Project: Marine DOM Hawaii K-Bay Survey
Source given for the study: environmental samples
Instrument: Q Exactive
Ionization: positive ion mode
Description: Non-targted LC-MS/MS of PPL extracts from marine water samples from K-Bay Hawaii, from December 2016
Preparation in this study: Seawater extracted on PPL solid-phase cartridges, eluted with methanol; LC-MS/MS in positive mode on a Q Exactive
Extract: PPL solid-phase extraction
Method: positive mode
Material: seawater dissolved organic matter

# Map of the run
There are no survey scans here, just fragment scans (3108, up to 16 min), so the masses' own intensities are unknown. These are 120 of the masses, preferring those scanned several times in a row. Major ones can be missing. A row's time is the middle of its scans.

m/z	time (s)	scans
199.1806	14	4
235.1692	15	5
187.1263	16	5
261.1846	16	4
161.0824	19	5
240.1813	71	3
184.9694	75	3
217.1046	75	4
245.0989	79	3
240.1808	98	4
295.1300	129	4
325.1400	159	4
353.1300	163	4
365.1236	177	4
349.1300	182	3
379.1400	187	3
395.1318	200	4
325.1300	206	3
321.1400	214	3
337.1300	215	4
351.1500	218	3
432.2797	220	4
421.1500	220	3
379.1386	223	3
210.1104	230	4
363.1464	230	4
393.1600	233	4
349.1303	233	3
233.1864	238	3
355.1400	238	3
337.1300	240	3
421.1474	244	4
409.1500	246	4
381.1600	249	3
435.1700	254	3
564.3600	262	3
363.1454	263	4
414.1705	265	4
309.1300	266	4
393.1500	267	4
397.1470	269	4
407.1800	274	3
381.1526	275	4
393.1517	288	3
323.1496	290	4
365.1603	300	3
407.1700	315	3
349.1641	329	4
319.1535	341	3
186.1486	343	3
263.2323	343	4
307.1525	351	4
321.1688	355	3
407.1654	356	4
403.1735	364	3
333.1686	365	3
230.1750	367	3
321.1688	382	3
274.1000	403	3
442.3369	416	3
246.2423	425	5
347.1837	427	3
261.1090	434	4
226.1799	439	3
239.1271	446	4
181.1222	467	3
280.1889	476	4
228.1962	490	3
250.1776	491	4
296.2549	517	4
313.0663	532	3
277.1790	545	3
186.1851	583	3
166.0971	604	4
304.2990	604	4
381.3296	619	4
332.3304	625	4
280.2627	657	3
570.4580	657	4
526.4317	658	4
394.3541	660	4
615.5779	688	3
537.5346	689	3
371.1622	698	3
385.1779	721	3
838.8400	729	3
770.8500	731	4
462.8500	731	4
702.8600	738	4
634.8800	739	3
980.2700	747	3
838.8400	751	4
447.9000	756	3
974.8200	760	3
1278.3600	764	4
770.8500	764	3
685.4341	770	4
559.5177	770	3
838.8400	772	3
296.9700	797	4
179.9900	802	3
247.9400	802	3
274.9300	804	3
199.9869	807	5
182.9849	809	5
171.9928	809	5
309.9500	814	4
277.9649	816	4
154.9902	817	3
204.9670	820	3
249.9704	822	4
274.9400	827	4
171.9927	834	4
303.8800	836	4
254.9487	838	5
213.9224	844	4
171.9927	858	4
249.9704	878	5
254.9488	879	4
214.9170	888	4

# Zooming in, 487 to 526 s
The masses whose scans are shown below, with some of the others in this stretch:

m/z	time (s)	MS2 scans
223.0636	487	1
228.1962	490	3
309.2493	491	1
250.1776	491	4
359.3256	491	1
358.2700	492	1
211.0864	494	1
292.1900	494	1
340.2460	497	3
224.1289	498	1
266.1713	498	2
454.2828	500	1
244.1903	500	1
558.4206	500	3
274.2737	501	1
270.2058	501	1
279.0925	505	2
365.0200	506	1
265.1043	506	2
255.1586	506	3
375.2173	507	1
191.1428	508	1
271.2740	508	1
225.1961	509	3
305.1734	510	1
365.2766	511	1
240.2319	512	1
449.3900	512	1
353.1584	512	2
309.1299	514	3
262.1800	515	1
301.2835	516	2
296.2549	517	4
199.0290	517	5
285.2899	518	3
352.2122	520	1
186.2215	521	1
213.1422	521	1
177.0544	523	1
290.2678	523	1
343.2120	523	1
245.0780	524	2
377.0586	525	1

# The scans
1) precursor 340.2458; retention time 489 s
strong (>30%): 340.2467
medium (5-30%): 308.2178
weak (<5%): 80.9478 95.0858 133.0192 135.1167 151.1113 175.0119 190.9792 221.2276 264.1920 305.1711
Fragments with one fitting formula: 135.1167 C10H15+, 95.0858 C7H11+.

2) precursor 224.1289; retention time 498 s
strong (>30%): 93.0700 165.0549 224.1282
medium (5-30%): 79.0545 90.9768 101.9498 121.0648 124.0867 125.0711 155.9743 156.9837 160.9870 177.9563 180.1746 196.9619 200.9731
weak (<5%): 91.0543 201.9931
Composition C12H18NO3+; not identified further.

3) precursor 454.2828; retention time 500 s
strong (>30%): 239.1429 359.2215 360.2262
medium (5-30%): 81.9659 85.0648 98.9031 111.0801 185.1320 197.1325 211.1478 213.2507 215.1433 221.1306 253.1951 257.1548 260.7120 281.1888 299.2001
Ion C24H40NO7+, likely [M+NH4]+ of C24H36O7; structure open. (p = 0.92).
Peak formulas, by exact mass:
- 359.2215 C22H31O4+
- 239.1429 C17H19O+
- 215.1433 C15H19O+
- 211.1478 C16H19+
- 197.1325 C15H17+
- 185.1320 C14H17+
- 111.0801 C7H11O+
- 85.0648 C5H9O+

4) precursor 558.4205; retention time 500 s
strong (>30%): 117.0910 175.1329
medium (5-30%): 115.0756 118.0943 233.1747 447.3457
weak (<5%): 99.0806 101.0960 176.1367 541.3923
Tentatively PPG (9), CC(O)COC(C)COC(C)COC(C)COC(C)COC(C)COC(C)COC(C)COC(C)CO (C27H56O10, [M+NH4]+). (p = 0.67). Likely class: Organooxygen compounds.
Possible structures for C27H56O10 [M+NH4]+ (probability):
- PPG (9), CC(O)COC(C)COC(C)COC(C)COC(C)COC(C)COC(C)COC(C)COC(C)CO 67%
- other 33%
Peak formulas, by exact mass:
- 233.1747 C12H25O4+
- 175.1329 C9H19O3+
- 117.0910 C6H13O2+
- 115.0756 C6H11O2+

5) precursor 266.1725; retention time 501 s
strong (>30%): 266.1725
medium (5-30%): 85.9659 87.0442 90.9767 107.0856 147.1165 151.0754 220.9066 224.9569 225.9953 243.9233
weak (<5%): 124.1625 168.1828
Composition C13H25NNaO3+; not identified further. Another ion of the same compound would help confirm this.

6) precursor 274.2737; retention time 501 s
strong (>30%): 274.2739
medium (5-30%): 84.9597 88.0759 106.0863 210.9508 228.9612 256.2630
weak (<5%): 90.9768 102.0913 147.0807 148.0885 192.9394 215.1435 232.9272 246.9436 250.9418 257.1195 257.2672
Composition C16H36NO2+; not identified further.

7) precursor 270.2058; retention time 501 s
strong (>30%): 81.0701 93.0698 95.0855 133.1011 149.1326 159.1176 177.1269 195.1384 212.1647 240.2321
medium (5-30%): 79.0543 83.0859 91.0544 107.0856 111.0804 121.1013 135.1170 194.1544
Composition C15H28NO3+; not identified further. (p = 0.99).
Peak formulas, by exact mass:
- 212.1647 C12H22NO2+ (loss of C3H6O)
- 195.1384 C12H19O2+ (loss of C3H9NO)
- 194.1544 C12H20NO+ (loss of C3H8O2)
- 177.1269 C12H17O+
- 159.1176 C12H15+
- 149.1326 C11H17+
- 135.1170 C10H15+
- 133.1011 C10H13+
- 121.1013 C9H13+
- 111.0804 C7H11O+
- 107.0856 C8H11+
- 95.0855 C7H11+
- 93.0698 C7H9+
- 91.0544 C7H7+
- 83.0859 C6H11+
- 81.0701 C6H9+
- 79.0543 C6H7+

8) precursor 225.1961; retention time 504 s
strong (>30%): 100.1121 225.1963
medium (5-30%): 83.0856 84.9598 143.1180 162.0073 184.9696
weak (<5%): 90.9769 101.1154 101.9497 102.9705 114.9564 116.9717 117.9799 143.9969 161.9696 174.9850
Likely Dicyclohexylurea, O=C(NC1CCCCC1)NC1CCCCC1 (C13H24N2O, [M+H]+). (p = 0.88). Likely class: Organic carbonic acids and derivatives.
Possible structures for C13H24N2O [M+H]+ (probability):
- Dicyclohexylurea, O=C(NC1CCCCC1)NC1CCCCC1 88%
- other 12%
Peak formulas, by exact mass:
- 225.1963 precursor
- 143.1180 C7H15N2O+ from *NC(=O)NC1CCCCC1
- 100.1121 C6H14N+ from *NC1CCCCC1
- 83.0856 C6H11+ from *C1CCCCC1

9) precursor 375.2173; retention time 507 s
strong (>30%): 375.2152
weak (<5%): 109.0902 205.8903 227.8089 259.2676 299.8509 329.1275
Best ion formula, uncertain: C22H31O5+. This scan alone may not settle the call.

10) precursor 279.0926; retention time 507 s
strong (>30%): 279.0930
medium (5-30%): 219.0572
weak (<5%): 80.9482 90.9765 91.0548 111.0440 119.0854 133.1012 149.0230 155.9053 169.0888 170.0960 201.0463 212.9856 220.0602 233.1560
Best ion formula, uncertain: C18H16OP+.

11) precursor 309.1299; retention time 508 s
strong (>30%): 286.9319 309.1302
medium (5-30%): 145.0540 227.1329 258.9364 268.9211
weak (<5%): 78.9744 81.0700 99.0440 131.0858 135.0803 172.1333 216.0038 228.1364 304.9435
Best ion formula, uncertain: C14H22NaO6+. This scan alone may not settle the call.

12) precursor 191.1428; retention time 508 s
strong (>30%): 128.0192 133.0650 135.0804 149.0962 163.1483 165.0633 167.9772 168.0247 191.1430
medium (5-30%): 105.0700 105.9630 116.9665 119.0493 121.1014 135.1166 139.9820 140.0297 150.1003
Composition C13H19O+; not identified further. (p = 0.98).
Peak formulas, by exact mass:
- 191.1430 precursor
- 163.1483 C12H19+ (loss of CO)
- 149.0962 C10H13O+ (loss of C3H6)
- 135.1166 C10H15+ (loss of C3H4O)
- 135.0804 C9H11O+ (loss of C4H8)
- 133.0650 C9H9O+ (loss of C4H10)
- 121.1014 C9H13+ (loss of C4H6O)
- 119.0493 C8H7O+ (loss of C5H12)
- 105.0700 C8H9+ (loss of C5H10O)

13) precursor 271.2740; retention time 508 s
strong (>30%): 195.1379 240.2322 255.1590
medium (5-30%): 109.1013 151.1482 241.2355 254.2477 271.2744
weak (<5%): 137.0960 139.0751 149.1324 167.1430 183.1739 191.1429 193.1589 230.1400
Composition C16H35N2O+; not identified further. Some main peaks are unassigned, so the spectrum may be mixed.

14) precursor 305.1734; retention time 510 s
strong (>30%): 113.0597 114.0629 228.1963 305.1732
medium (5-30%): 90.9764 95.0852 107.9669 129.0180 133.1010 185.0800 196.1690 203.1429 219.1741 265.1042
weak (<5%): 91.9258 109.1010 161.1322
Composition C18H25O4+; not identified further. This scan alone may not settle the call.

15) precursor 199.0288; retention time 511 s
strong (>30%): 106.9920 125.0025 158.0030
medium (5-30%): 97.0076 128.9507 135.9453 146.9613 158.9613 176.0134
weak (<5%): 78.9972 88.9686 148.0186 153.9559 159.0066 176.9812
Likely inorganic or metal-containing ion. This scan alone may not settle the call. (p = 0.73)

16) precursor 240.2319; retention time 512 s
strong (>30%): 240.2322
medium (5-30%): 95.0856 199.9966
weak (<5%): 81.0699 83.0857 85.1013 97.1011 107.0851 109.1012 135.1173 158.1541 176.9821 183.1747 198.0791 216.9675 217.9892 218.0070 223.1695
Ion C15H30NO+, likely [M+H]+ of C15H29NO; structure open. (p = 0.72).
Possible structures for C15H29NO [M+H]+ (probability):
- N-cyclopropyldodecanamide, CCCCCCCCCCCC(=O)NC1CC1 8%
- N-prop-1-enyldodecanamide, CC=CNC(=O)CCCCCCCCCCC 3%
- other 89%
Peak formulas, by exact mass:
- 240.2322 precursor
- 183.1747 C12H23O+ (loss of C3H7N)
- 158.1541 C9H20NO+ (loss of C6H10)
- 109.1012 C8H13+
- 107.0851 C8H11+
- 97.1011 C7H13+
- 95.0856 C7H11+
- 85.1013 C6H13+
- 83.0857 C6H11+
- 81.0699 C6H9+

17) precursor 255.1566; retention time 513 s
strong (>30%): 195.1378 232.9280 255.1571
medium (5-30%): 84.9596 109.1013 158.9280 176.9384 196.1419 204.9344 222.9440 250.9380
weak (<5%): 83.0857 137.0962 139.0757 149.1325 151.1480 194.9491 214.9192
Fragments with one fitting formula: 83.0857 C6H11+.

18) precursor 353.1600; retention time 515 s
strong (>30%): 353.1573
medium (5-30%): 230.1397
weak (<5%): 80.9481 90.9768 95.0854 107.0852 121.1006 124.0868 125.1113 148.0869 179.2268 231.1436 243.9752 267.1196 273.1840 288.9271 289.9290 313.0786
Fragments with one fitting formula: 121.1006 C9H13+, 107.0852 C8H11+, 95.0854 C7H11+.

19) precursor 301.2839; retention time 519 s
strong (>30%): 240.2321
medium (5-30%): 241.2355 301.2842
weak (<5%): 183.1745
[M+H]+ of C17H36N2O2; probably lauramidopropyl dimethylamine oxide, CCCCCCCCCCCC(=O)NCCC[N+](C)(C)[O-] or a near isomer. (p = 0.76). Likely class: Fatty Acyls.
Peak formulas, by exact mass:
- 301.2842 precursor
- 240.2321 C15H30NO+ (loss of C2H7NO)

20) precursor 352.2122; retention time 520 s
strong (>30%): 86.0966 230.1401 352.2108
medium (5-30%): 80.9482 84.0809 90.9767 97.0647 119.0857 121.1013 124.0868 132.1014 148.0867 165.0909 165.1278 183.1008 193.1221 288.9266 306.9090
Composition C19H30NO5+; not identified further. This scan alone may not settle the call. (p = 0.91).
Peak formulas, by exact mass:
- 352.2108 precursor
- 230.1401 C11H20NO4+
- 193.1221 C12H17O2+
- 183.1008 C10H15O3+
- 165.1278 C11H17O+
- 165.0909 C10H13O2+
- 121.1013 C9H13+
- 119.0857 C9H11+
- 97.0647 C6H9O+

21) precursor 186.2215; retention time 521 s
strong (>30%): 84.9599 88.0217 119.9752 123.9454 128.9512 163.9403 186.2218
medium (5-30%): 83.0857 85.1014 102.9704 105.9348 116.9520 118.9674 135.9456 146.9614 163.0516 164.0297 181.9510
Composition C12H28N+; not identified further. This scan alone may not settle the call. Some main peaks are unassigned, so the spectrum may be mixed.

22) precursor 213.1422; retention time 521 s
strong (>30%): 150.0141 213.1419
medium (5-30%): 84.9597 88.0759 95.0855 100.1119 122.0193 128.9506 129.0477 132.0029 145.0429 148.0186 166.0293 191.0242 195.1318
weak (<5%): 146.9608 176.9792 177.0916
Precursor loses H2O to 195.1318. Fragments with one fitting formula: 100.1119 C6H14N+, 95.0855 C7H11+.

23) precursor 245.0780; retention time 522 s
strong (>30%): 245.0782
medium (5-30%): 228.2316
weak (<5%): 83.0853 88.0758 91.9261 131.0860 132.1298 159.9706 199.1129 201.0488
Best ion formula, uncertain: C12H14NaO4+. This scan alone may not settle the call.

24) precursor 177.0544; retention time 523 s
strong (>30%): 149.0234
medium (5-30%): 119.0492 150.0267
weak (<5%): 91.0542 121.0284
Composition C10H9O3+; not identified further. May be an in-source fragment. (p = 0.96).
Peak formulas, by exact mass:
- 149.0234 C8H5O3+ (loss of C2H4)
- 121.0284 C7H5O2+ (loss of C3H4O)
- 119.0492 C8H7O+ (loss of C2H2O2)

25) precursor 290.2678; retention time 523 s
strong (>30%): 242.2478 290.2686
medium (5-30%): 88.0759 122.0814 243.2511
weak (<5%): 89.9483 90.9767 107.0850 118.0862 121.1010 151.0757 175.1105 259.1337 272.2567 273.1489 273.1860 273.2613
Ion C16H36NO3+, likely [M+H]+ of C16H35NO3; structure open. (p = 0.79). Likely class: Organonitrogen compounds.
Possible structures for C16H35NO3 [M+H]+ (probability):
- N,N-bis(2-hydroxyethyl)dodecan-1-amine oxide, CCCCCCCCCCCC[N+]([O-])(CCO)CCO 46%
- other 54%
Peak formulas, by exact mass:
- 290.2686 precursor
- 272.2567 C16H34NO2+ (loss of H2O)
- 242.2478 C15H32NO+ (loss of CH4O2)
- 122.0814 C4H12NO3+
- 118.0862 C5H12NO2+
- 88.0759 C4H10NO+

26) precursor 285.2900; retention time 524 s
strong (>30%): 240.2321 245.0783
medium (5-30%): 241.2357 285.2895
Composition C17H37N2O+; not identified further. This scan alone may not settle the call. Some main peaks are unassigned, so the spectrum may be mixed.

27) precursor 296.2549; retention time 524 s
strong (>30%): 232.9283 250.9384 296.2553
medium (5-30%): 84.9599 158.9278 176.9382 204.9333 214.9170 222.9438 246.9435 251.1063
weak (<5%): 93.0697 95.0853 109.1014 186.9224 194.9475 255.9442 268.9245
Likely inorganic or metal-containing ion. (p = 0.80)

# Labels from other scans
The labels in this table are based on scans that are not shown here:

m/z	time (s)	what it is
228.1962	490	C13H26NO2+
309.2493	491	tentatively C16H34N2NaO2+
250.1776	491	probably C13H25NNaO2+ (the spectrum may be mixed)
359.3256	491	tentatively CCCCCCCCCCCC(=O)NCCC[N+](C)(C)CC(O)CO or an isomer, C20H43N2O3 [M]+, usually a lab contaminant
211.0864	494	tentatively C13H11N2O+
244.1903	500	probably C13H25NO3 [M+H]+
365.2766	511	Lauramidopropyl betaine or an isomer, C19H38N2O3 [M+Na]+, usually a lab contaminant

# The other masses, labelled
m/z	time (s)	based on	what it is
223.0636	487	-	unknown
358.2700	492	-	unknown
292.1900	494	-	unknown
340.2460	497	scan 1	unknown
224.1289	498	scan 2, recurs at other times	probably C12H18NO3+ (perhaps background, or a peak's tail)
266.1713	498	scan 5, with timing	probably [M+Na]+ of the molecule that gives 244.1903 (C13H25NO3)
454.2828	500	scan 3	probably C24H36O7 [M+NH4]+
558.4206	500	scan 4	tentatively PPG (9), C27H56O10 [M+NH4]+, usually a lab contaminant
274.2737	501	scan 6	probably C16H36NO2+
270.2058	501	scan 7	C15H28NO3+
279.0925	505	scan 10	tentatively C18H16OP+
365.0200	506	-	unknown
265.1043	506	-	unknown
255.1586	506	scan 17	unknown
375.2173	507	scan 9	tentatively C22H31O5+
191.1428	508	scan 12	C13H19O+
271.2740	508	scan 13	probably C16H35N2O+ (the spectrum may be mixed)
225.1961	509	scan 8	likely Dicyclohexylurea, C13H24N2O [M+H]+, usually a lab contaminant
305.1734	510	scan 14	probably C18H25O4+
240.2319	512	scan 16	probably C15H29NO [M+H]+
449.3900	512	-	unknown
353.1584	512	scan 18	unknown
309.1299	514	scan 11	tentatively C14H22NaO6+
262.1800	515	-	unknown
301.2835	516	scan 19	likely lauramidopropyl dimethylamine oxide or an isomer, C17H36N2O2 [M+H]+, usually a lab contaminant
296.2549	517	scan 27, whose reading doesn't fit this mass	unknown
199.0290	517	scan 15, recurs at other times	probably an inorganic or metal-containing ion (perhaps background, or a peak's tail)
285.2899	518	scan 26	probably C17H37N2O+ (the spectrum may be mixed)
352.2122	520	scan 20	probably C19H30NO5+
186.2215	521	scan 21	probably C12H28N+ (the spectrum may be mixed)
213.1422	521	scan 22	unknown
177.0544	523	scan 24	C10H9O3+
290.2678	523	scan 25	probably C16H35NO3 [M+H]+
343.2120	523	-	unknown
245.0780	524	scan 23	tentatively C12H14NaO4+
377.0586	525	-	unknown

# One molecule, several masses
- At 500 s, 2 masses probably come from one molecule, C13H25NO3: 244.1903 [M+H]+ and 266.1713 [M+Na]+.